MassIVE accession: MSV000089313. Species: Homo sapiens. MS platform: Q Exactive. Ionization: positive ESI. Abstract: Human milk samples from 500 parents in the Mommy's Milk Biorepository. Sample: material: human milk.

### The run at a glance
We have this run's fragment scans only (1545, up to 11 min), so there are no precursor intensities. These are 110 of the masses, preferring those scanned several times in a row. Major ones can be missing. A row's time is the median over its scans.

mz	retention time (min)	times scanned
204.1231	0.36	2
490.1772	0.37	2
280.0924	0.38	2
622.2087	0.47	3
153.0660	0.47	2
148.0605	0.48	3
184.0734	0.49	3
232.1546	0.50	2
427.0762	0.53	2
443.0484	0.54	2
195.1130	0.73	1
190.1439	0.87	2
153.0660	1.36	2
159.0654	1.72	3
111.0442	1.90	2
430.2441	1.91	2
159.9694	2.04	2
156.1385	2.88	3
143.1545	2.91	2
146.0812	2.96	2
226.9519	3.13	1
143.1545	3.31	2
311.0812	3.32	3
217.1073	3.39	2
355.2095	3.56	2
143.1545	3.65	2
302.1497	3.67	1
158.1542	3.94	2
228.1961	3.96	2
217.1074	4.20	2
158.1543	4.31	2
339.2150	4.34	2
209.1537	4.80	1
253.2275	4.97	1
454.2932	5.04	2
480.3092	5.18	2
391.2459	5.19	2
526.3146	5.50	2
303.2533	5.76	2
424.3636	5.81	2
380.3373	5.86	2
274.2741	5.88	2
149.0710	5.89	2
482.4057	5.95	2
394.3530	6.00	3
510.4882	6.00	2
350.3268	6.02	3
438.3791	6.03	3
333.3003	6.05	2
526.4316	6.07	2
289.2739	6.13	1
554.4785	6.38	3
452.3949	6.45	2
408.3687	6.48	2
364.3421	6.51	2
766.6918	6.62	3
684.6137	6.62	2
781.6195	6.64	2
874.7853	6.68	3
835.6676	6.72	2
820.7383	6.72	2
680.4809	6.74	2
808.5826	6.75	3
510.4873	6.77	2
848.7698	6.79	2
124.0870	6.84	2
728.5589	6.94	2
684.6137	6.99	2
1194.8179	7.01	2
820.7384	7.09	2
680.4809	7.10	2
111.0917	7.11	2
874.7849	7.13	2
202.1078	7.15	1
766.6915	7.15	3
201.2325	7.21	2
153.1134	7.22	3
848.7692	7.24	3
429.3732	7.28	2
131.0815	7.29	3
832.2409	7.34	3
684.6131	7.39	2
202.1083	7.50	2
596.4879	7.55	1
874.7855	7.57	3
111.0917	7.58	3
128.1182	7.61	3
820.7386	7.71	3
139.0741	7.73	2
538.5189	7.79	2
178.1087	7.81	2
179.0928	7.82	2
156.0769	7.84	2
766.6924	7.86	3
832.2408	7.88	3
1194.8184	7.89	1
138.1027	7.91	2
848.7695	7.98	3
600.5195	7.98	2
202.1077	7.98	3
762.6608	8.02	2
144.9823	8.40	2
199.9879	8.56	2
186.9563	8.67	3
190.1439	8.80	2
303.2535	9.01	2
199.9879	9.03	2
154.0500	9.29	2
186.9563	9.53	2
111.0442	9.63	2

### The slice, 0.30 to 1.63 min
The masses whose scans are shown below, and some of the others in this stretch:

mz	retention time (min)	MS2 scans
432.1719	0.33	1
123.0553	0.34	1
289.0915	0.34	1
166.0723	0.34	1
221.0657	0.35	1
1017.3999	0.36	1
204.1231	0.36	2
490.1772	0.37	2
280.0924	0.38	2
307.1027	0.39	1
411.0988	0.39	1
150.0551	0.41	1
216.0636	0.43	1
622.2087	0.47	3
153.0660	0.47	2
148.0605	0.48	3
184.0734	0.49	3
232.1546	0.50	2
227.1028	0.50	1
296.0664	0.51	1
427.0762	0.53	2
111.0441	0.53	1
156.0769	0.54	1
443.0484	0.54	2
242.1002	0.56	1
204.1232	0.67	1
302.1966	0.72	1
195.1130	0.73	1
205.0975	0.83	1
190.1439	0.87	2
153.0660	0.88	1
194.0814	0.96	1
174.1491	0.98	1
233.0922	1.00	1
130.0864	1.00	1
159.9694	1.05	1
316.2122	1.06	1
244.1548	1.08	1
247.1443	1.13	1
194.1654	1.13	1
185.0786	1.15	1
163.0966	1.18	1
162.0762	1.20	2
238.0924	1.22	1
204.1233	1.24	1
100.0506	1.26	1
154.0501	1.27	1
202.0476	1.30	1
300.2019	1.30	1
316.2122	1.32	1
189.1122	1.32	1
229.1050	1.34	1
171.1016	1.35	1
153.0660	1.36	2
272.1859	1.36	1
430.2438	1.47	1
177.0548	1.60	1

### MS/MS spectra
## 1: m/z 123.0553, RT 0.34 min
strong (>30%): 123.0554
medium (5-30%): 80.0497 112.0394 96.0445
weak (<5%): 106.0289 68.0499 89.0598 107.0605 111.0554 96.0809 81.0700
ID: Ion C6H7N2O+, likely [M+H]+ of C6H6N2O; structure open. Likely class: Pyridines and derivatives.
Chance of each structure for C6H6N2O [M+H]+: Nicotinamide, NC(=O)c1cccnc1 (19%); 2-methanimidoylpyridin-3-ol, N=Cc1ncccc1O (14%); 4H-pyrrolo[1,2-e][1,2,5]oxadiazine, C1=NOc2cccn2C1 (8%); 2-(methylideneamino)pyridin-3-ol, C=Nc1ncccc1O (5%); 6-methanimidoylpyridin-3-ol, N=Cc1ccc(O)cn1 (5%); other (49%)
Peak assignments: 123.0554: precursor; 106.0289: C6H4NO+ (loss of NH3); 96.0445: C5H6NO+ (loss of HCN); 80.0497: C5H6N+ (loss of HNCO); 68.0499: C4H6N+ (loss of C2HNO)

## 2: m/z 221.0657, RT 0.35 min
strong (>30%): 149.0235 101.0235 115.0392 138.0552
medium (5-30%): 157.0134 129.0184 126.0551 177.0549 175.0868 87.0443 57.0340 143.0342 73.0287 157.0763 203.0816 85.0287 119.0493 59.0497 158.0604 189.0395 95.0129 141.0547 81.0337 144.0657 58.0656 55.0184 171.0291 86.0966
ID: The ion is C8H13O7+.
Peak assignments: 189.0395: C7H9O6+ (loss of CH4O); 171.0291: C7H7O5+; 157.0134: C6H5O5+; 149.0235: C8H5O3+; 143.0342: C6H7O4+ (loss of C2H6O3); 141.0547: C7H9O3+ (loss of CH4O4); 129.0184: C5H5O4+ (loss of C3H8O3); 115.0392: C5H7O3+ (loss of C3H6O4); 101.0235: C4H5O3+ (loss of C4H8O4); 95.0129: C5H3O2+; 87.0443: C4H7O2+ (loss of C4H6O5); 85.0287: C4H5O2+ (loss of C4H8O5); 81.0337: C5H5O+ (loss of C3H8O6); 73.0287: C3H5O2+ (loss of C5H8O5); 59.0497: C3H7O+ (loss of C5H6O6); 57.0340: C3H5O+ (loss of C5H8O6); 55.0184: C3H3O+ (loss of C5H10O6)

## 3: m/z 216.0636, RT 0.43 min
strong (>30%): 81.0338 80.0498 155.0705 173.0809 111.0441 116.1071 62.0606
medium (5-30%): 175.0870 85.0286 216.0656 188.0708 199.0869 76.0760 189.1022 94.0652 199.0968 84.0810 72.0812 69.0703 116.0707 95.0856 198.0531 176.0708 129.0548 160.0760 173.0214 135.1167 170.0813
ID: The ion is C10H11NNaO3+. This ion alone may not settle the call.
Peak assignments: 216.0656: precursor; 198.0531: C10H9NNaO2+ (loss of H2O); 176.0708: C10H10NO2+ (loss of HNaO); 173.0214: C8H6NaO3+ (loss of C2H5N); 129.0548: C6H9O3+ (loss of C4H2NNa); 111.0441: C6H7O2+ (loss of C4H4NNaO); 95.0856: C7H11+ (loss of C3NNaO3); 94.0652: C6H8N+ (loss of C4H3NaO3); 85.0286: C4H5O2+ (loss of C6H6NNaO); 81.0338: C5H5O+ (loss of C5H6NNaO2); 80.0498: C5H6N+ (loss of C5H5NaO3); 69.0703: C5H9+ (loss of C5H2NNaO3); 62.0606: C2H8NO+ (loss of C8H3NaO2)

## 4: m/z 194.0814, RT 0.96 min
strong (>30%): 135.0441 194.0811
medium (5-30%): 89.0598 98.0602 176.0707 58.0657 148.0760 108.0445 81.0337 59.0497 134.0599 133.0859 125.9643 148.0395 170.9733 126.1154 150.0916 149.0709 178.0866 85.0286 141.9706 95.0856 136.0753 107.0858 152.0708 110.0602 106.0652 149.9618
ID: The ion is C10H12NO3+.
Peak assignments: 194.0811: precursor; 176.0707: C10H10NO2+ (loss of H2O); 152.0708: C8H10NO2+ (loss of C2H2O); 150.0916: C9H12NO+ (loss of CO2); 148.0760: C9H10NO+ (loss of CH2O2); 148.0395: C8H6NO2+ (loss of C2H6O); 136.0753: C8H10NO+ (loss of C2H2O2); 135.0441: C8H7O2+ (loss of C2H5NO); 134.0599: C8H8NO+ (loss of C2H4O2); 110.0602: C6H8NO+ (loss of C4H4O2); 108.0445: C6H6NO+ (loss of C4H6O2); 107.0858: C8H11+ (loss of C2HNO3); 106.0652: C7H8N+ (loss of C3H4O3); 98.0602: C5H8NO+ (loss of C5H4O2); 95.0856: C7H11+ (loss of C3HNO3); 89.0598: C4H9O2+ (loss of C6H3NO); 85.0286: C4H5O2+ (loss of C6H7NO); 81.0337: C5H5O+ (loss of C5H7NO2); 59.0497: C3H7O+ (loss of C7H5NO2); 58.0657: C3H8N+ (loss of C7H4O3)

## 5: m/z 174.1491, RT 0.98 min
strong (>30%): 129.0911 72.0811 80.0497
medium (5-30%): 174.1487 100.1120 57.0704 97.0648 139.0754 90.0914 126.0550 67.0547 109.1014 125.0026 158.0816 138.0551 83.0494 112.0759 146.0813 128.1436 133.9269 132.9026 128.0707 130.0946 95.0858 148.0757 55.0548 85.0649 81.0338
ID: Ion C9H20NO2+, likely [M+H]+ of C9H19NO2; structure open.
Peak assignments: 174.1487: precursor; 129.0911: C7H13O2+ (loss of C2H7N); 128.1436: C8H18N+ (loss of CH2O2); 112.0759: C6H10NO+; 109.1014: C8H13+; 100.1120: C6H14N+ (loss of C3H6O2); 97.0648: C6H9O+; 95.0858: C7H11+; 90.0914: C4H12NO+ (loss of C5H8O); 85.0649: C5H9O+ (loss of C4H11NO); 83.0494: C5H7O+; 81.0338: C5H5O+; 80.0497: C5H6N+; 72.0811: C4H10N+ (loss of C5H10O2); 67.0547: C5H7+; 57.0704: C4H9+ (loss of C5H11NO2); 55.0548: C4H7+ (loss of C5H13NO2)

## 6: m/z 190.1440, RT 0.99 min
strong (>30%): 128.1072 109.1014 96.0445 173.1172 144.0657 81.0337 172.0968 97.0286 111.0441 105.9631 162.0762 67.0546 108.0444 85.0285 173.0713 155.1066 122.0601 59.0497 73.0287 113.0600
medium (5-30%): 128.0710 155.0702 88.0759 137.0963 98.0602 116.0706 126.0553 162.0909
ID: The ion is C9H20NO3+.
Peak assignments: 173.1172: C9H17O3+ (loss of NH3); 155.1066: C9H15O2+ (loss of H2O + NH3); 137.0963: C9H13O+ (loss of 2 H2O + NH3); 113.0600: C6H9O2+; 109.1014: C8H13+; 97.0286: C5H5O2+; 85.0285: C4H5O2+; 81.0337: C5H5O+; 73.0287: C3H5O2+ (loss of C6H15NO); 67.0546: C5H7+; 59.0497: C3H7O+ (loss of C6H13NO2)

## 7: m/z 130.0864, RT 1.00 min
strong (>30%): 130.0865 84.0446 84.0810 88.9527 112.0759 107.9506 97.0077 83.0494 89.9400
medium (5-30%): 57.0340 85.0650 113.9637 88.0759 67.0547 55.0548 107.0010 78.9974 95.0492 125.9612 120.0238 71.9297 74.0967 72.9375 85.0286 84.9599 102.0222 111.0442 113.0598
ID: The ion is C6H12NO2+.
Chance of each structure for C6H11NO2 [M+H]+: Nipecotic acid, O=C(O)C1CCCNC1 (25%); Isonipecotic acid, O=C(O)C1CCNCC1 (6%); 3-ethyl-3-hydroxypyrrolidin-2-one, CCC1(O)CCNC1=O (3%); other (66%)
Peak assignments: 130.0865: precursor; 113.0598: C6H9O2+ (loss of NH3); 112.0759: C6H10NO+ (loss of H2O); 95.0492: C6H7O+ (loss of H2O + NH3); 88.0759: C4H10NO+ (loss of C2H2O); 85.0650: C5H9O+ (loss of CH3NO); 85.0286: C4H5O2+ (loss of C2H7N); 84.0810: C5H10N+ (loss of CH2O2); 84.0446: C4H6NO+ (loss of C2H6O); 83.0494: C5H7O+ (loss of CH5NO); 74.0967: C4H12N+ (loss of C2O2); 67.0547: C5H7+ (loss of CH5NO2); 57.0340: C3H5O+ (loss of C3H7NO); 55.0548: C4H7+ (loss of C2H5NO2)

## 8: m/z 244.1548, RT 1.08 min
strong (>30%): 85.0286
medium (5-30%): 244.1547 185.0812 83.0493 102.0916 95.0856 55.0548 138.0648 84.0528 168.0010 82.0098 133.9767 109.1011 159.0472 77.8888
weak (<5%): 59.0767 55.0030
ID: The ion is C12H22NO4+. Likely class: Fatty Acyls.
Peak assignments: 244.1547: precursor; 185.0812: C9H13O4+ (loss of C3H9N); 109.1011: C8H13+ (loss of C4H9NO4); 102.0916: C5H12NO+ (loss of C7H10O3); 95.0856: C7H11+ (loss of C5H11NO4); 85.0286: C4H5O2+ (loss of C8H17NO2); 83.0493: C5H7O+ (loss of C7H15NO3); 55.0548: C4H7+ (loss of C8H15NO4)

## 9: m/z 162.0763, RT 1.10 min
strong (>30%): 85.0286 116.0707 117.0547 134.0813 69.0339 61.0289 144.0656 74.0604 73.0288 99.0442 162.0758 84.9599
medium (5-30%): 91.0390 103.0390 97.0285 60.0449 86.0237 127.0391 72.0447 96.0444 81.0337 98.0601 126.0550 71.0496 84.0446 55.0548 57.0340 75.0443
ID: The ion is C6H12NO4+.
Peak assignments: 162.0758: precursor; 144.0656: C6H10NO3+ (loss of H2O); 134.0813: C5H12NO3+ (loss of CO); 127.0391: C6H7O3+ (loss of H2O + NH3); 126.0550: C6H8NO2+ (loss of 2 H2O); 117.0547: C5H9O3+ (loss of CH3NO); 116.0707: C5H10NO2+ (loss of CH2O2); 103.0390: C4H7O3+ (loss of C2H5NO); 99.0442: C5H7O2+ (loss of CH5NO2); 98.0601: C5H8NO+ (loss of CH2O2 + H2O); 97.0285: C5H5O2+; 96.0444: C5H6NO+; 91.0390: C3H7O3+ (loss of C3H5NO); 86.0237: C3H4NO2+ (loss of C3H8O2); 85.0286: C4H5O2+ (loss of C2H7NO2); 84.0446: C4H6NO+ (loss of C2H6O3); 81.0337: C5H5O+; 75.0443: C3H7O2+ (loss of C3H5NO2); 74.0604: C3H8NO+ (loss of C3H4O3); 73.0288: C3H5O2+ (loss of C3H7NO2); 72.0447: C3H6NO+ (loss of C3H6O3); 71.0496: C4H7O+ (loss of C2H5NO3); 69.0339: C4H5O+ (loss of C2H7NO3); 61.0289: C2H5O2+ (loss of C4H7NO2); 60.0449: C2H6NO+ (loss of C4H6O3); 57.0340: C3H5O+ (loss of C3H7NO3); 55.0548: C4H7+ (loss of C2H5NO4)

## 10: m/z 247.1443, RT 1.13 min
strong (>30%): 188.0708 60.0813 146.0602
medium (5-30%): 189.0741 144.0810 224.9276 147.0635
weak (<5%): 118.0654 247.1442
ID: C14H18N2O2, seen as [M+H]+. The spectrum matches Hypaphorine, C[N+](C)(C)C(Cc1c[nH]c2ccccc12)C(=O)[O-] (MSI level 2). (Carboxylic acids and derivatives).
Peak assignments: 247.1442: precursor; 188.0708: C11H10NO2+ (loss of C3H9N); 146.0602: C9H8NO+ (loss of C5H11NO); 144.0810: C10H10N+ (loss of C4H9NO2); 118.0654: C8H8N+ (piece *c1c[nH]c2ccccc12); 60.0813: C3H10N+ protonated trimethylamine

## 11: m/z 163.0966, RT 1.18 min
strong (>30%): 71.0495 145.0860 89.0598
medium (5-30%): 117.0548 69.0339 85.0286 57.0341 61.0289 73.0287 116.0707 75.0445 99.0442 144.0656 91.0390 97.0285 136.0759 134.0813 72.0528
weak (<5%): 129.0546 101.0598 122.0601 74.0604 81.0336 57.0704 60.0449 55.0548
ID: The ion is C7H15O4+.
Peak assignments: 145.0860: C7H13O3+ (loss of H2O); 129.0546: C6H9O3+; 117.0548: C5H9O3+ (loss of C2H6O); 101.0598: C5H9O2+ (loss of C2H6O2); 99.0442: C5H7O2+; 97.0285: C5H5O2+; 91.0390: C3H7O3+ (loss of C4H8O); 89.0598: C4H9O2+ (loss of C3H6O2); 85.0286: C4H5O2+; 75.0445: C3H7O2+ (loss of C4H8O2); 73.0287: C3H5O2+ (loss of C4H10O2); 71.0495: C4H7O+ (loss of C3H8O3); 69.0339: C4H5O+; 61.0289: C2H5O2+ (loss of C5H10O2); 57.0341: C3H5O+ (loss of C4H10O3)

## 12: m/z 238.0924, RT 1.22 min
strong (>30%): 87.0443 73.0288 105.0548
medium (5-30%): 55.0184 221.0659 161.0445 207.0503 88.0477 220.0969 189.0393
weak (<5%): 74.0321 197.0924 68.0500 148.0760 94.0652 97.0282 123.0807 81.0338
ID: The ion is C8H16NO7+.
Peak assignments: 221.0659: C8H13O7+ (loss of NH3); 207.0503: C7H11O7+ (loss of CH5N); 189.0393: C7H9O6+; 161.0445: C6H9O5+ (loss of C2H7NO2); 105.0548: C4H9O3+ (loss of C4H7NO4); 87.0443: C4H7O2+ (loss of C4H9NO5); 73.0288: C3H5O2+ (loss of C5H11NO5); 55.0184: C3H3O+ (loss of C5H13NO6)

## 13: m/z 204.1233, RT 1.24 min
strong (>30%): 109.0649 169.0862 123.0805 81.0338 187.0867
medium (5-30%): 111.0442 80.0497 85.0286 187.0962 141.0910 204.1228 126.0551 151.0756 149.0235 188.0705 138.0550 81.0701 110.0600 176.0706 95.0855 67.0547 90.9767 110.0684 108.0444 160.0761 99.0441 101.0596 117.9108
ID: The ion is C9H18NO4+.
Peak assignments: 204.1228: precursor; 187.0962: C9H15O4+ (loss of NH3); 169.0862: C9H13O3+ (loss of H2O + NH3); 151.0756: C9H11O2+ (loss of 2 H2O + NH3); 141.0910: C8H13O2+ (loss of CH5NO2); 123.0805: C8H11O+; 111.0442: C6H7O2+; 109.0649: C7H9O+; 101.0596: C5H9O2+ (loss of C4H9NO2); 99.0441: C5H7O2+ (loss of C4H11NO2); 95.0855: C7H11+ (loss of C2H7NO4); 85.0286: C4H5O2+ (loss of C5H13NO2); 81.0701: C6H9+ (loss of C3H9NO4); 81.0338: C5H5O+; 67.0547: C5H7+ (loss of C4H11NO4)

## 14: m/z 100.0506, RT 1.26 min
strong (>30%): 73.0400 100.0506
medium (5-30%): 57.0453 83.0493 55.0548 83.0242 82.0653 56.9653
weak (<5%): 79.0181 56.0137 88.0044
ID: Ion C3H6N3O+, likely [M+H]+ of C3H5N3O; structure open.
Chance of each structure for C3H5N3O [M+H]+: cyanomethylurea, N#CCNC(N)=O (13%); 5-amino-1H-imidazol-4-ol, Nc1[nH]cnc1O (7%); N=C1OC(=N)C1N (in silico) (6%); 4-amino-1,3-dihydroimidazol-2-one, Nc1c[nH]c(=O)[nH]1 (5%); 2,5-dihydro-1H-1,3,5-triazin-6-one, O=C1NC=NCN1 (5%); other (64%)
Peak assignments: 100.0506: precursor; 83.0242: C3H3N2O+ (loss of NH3); 73.0400: C2H5N2O+ (loss of HCN); 57.0453: C2H5N2+ (loss of HNCO); 56.0137: C2H2NO+ (loss of CH4N2)

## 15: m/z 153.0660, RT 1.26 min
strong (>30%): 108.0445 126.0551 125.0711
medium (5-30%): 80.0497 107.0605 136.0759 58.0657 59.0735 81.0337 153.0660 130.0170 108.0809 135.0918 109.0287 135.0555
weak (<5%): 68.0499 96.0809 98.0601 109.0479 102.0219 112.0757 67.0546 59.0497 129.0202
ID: Ion C7H9N2O2+, likely [M+H]+ of C7H8N2O2; structure open.
Peak assignments: 153.0660: precursor; 135.0555: C7H7N2O+ (loss of H2O); 126.0551: C6H8NO2+ (loss of HCN); 125.0711: C6H9N2O+ (loss of CO); 109.0287: C6H5O2+ (loss of CH4N2); 108.0445: C6H6NO+ (loss of CH3NO); 107.0605: C6H7N2+ (loss of CH2O2); 98.0601: C5H8NO+ (loss of C2HNO); 81.0337: C5H5O+ (loss of C2H4N2O); 80.0497: C5H6N+ (loss of C2H3NO2); 68.0499: C4H6N+ (loss of C3H3NO2)

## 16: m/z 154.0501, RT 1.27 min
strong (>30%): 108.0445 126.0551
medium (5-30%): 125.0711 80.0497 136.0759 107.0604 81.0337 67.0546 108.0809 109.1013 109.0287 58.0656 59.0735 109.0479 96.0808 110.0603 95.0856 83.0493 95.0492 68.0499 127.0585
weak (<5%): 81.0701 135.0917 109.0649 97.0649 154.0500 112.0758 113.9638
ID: Ion C7H8NO3+, likely [M+H]+ of C7H7NO3; structure open.
Peak assignments: 154.0500: precursor; 126.0551: C6H8NO2+ (loss of CO); 110.0603: C6H8NO+ (loss of CO2); 109.0287: C6H5O2+ (loss of CH3NO); 108.0445: C6H6NO+ (loss of CH2O2); 95.0492: C6H7O+ (loss of CHNO2); 83.0493: C5H7O+ (loss of C2HNO2); 81.0337: C5H5O+ (loss of C2H3NO2); 80.0497: C5H6N+ (loss of C2H2O3); 68.0499: C4H6N+ (loss of C3H2O3); 67.0546: C5H7+ (loss of C2HNO3)

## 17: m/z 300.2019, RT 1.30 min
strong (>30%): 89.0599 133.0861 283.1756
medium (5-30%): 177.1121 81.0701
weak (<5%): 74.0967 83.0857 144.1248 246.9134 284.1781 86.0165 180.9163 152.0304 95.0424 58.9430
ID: Best structure, with high confidence: Hexaethylene glycol, OCCOCCOCCOCCOCCOCCO (C12H26O7, [M+NH4]+). Likely class: Organooxygen compounds.
Chance of each structure for C12H26O7 [M+NH4]+: Hexaethylene glycol, OCCOCCOCCOCCOCCOCCO (91%); other (9%)
Peak assignments: 283.1756: C12H27O7+ (loss of NH3); 133.0861: C6H13O3+ (piece *CCOCCOCCO); 89.0599: C4H9O2+ (piece *CCOCCO); 83.0857: C6H11+; 81.0701: C6H9+

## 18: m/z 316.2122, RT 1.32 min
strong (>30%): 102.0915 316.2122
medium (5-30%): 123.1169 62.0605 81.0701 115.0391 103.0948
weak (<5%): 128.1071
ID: Ion C16H30NO5+, likely [M+H]+ of C16H29NO5; structure open. Likely class: Fatty Acyls.
Chance of each structure for C16H29NO5 [M+H]+: COC(=O)CCC(=O)OCCN1C(C)(C)CC(O)CC1(C)C (11%); CC1(C)CC(OC(=O)CCCC(=O)O)CC(C)(C)N1CCO (in silico) (3%); COC(=O)CCC(=O)OC1CC(C)(C)N(CCO)C(C)(C)C1 (in silico) (3%); other (83%)
Peak assignments: 316.2122: precursor; 123.1169: C9H15+ (loss of C7H15NO5); 115.0391: C5H7O3+; 102.0915: C5H12NO+; 81.0701: C6H9+; 62.0605: C2H8NO+

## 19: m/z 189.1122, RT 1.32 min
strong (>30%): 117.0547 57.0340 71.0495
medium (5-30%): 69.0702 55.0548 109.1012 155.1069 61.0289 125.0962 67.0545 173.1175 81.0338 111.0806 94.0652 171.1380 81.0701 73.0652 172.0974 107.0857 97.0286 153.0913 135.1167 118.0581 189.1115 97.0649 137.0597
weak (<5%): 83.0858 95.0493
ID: Ion C9H17O4+, likely [M+H]+ of C9H16O4; structure open.
Peak assignments: 189.1115: precursor; 153.0913: C9H13O2+ (loss of 2 H2O); 137.0597: C8H9O2+; 125.0962: C8H13O+ (loss of CH2O2 + H2O); 117.0547: C5H9O3+ (loss of C4H8O); 111.0806: C7H11O+ (loss of C2H6O3); 109.1012: C8H13+ (loss of CH4O4); 107.0857: C8H11+; 97.0649: C6H9O+ (loss of C3H8O3); 97.0286: C5H5O2+; 95.0493: C6H7O+; 83.0858: C6H11+ (loss of C3H6O4); 81.0701: C6H9+ (loss of C3H8O4); 81.0338: C5H5O+; 73.0652: C4H9O+ (loss of C5H8O3); 71.0495: C4H7O+ (loss of C5H10O3); 69.0702: C5H9+ (loss of C4H8O4); 67.0545: C5H7+ (loss of C4H10O4); 61.0289: C2H5O2+ (loss of C7H12O2); 57.0340: C3H5O+ (loss of C6H12O3); 55.0548: C4H7+ (loss of C5H10O4)

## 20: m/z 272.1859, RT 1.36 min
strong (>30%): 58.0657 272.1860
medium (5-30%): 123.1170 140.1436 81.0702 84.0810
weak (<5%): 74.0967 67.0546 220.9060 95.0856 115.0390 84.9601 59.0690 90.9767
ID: Ion C14H26NO4+, likely [M+H]+ of C14H25NO4; structure open. Likely class: Fatty Acyls.
Chance of each structure for C14H25NO4 [M+H]+: COC(=O)CCC(=O)OC1CC(C)(C)NC(C)(C)C1 (25%); CC1(C)CC(OC(=O)CCCC(=O)O)CC(C)(C)N1 (23%); CC(CC(=O)OC1CC(C)(C)NC(C)(C)C1)C(=O)O (4%); other (48%)
Peak assignments: 272.1860: precursor; 140.1436: C9H18N+ (loss of C5H8O4); 123.1170: C9H15+ (loss of C5H11NO4); 84.0810: C5H10N+ (loss of C9H16O4); 81.0702: C6H9+ (loss of C8H17NO4); 74.0967: C4H12N+ (loss of C10H14O4); 67.0546: C5H7+; 58.0657: C3H8N+

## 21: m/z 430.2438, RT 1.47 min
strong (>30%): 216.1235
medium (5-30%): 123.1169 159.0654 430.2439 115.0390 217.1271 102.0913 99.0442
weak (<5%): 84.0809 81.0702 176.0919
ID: The ion is C21H36NO8+. Likely class: Carboxylic acids and derivatives.
Peak assignments: 430.2439: precursor; 216.1235: C10H18NO4+; 159.0654: C7H11O4+; 123.1169: C9H15+; 115.0390: C5H7O3+; 102.0913: C5H12NO+; 99.0442: C5H7O2+; 84.0809: C5H10N+; 81.0702: C6H9+

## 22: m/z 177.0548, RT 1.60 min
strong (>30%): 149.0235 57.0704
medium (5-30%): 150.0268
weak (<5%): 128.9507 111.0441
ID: The ion is C10H9O3+. May be an in-source fragment.
Peak assignments: 149.0235: C8H5O3+ (loss of C2H4)

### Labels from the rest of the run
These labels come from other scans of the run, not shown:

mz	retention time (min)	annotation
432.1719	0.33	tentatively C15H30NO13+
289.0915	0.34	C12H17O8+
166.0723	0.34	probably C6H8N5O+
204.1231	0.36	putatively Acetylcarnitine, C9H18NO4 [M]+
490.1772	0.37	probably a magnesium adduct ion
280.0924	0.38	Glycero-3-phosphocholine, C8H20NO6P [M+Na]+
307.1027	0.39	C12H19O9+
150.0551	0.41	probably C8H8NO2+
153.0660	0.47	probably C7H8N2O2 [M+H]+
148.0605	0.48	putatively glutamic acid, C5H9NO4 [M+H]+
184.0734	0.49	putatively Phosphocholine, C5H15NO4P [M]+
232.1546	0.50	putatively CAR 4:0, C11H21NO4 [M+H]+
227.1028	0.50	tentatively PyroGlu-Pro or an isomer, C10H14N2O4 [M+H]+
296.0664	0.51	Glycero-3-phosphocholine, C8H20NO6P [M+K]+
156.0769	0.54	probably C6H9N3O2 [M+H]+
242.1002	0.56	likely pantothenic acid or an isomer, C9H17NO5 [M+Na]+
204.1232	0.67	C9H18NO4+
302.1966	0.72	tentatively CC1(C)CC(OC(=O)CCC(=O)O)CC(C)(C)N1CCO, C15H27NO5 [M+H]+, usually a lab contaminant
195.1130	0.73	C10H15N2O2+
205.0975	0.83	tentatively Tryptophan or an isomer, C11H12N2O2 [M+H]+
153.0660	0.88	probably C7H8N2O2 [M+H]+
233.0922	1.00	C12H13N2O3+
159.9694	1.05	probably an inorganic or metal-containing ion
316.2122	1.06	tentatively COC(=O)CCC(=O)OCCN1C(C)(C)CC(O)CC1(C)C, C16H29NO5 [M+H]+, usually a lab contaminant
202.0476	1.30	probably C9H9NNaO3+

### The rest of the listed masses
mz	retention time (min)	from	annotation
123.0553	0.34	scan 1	probably C6H6N2O [M+H]+
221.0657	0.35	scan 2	C8H13O7+
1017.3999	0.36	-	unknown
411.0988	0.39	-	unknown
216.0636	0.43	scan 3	probably C10H11NNaO3+
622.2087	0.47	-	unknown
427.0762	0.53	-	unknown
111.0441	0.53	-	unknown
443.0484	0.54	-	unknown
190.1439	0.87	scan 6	C9H20NO3+
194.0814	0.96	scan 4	C10H12NO3+
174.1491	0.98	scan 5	probably C9H19NO2 [M+H]+
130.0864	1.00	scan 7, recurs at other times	C6H12NO2+ (perhaps background, or a peak's tail)
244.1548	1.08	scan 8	C12H22NO4+
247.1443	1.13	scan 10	putatively Hypaphorine, C14H18N2O2 [M+H]+
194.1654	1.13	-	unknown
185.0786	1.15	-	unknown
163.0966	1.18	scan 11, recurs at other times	C7H15O4+ (perhaps background, or a peak's tail)
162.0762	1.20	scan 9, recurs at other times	C6H12NO4+ (perhaps background, or a peak's tail)
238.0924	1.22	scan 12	C8H16NO7+
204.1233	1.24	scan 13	C9H18NO4+
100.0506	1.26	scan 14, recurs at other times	probably C3H5N3O [M+H]+ (perhaps background, or a peak's tail)
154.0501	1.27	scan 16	probably C7H7NO3 [M+H]+
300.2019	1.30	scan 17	Hexaethylene glycol, C12H26O7 [M+NH4]+, usually a lab contaminant
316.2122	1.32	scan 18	probably C16H29NO5 [M+H]+
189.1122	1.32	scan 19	probably C9H16O4 [M+H]+
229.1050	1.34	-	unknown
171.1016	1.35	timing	probably [M+H-H2O]+ of the molecule that gives 189.1122 (C9H16O4)
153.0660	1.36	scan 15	probably C7H8N2O2 [M+H]+
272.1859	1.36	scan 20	probably C14H25NO4 [M+H]+
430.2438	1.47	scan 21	C21H36NO8+
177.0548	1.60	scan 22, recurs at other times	C10H9O3+ (perhaps background, or a peak's tail)

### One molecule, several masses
- At 1.32 min, 2 masses probably come from one molecule, C9H16O4: 189.1122 [M+H]+ and 171.1016 [M+H-H2O]+.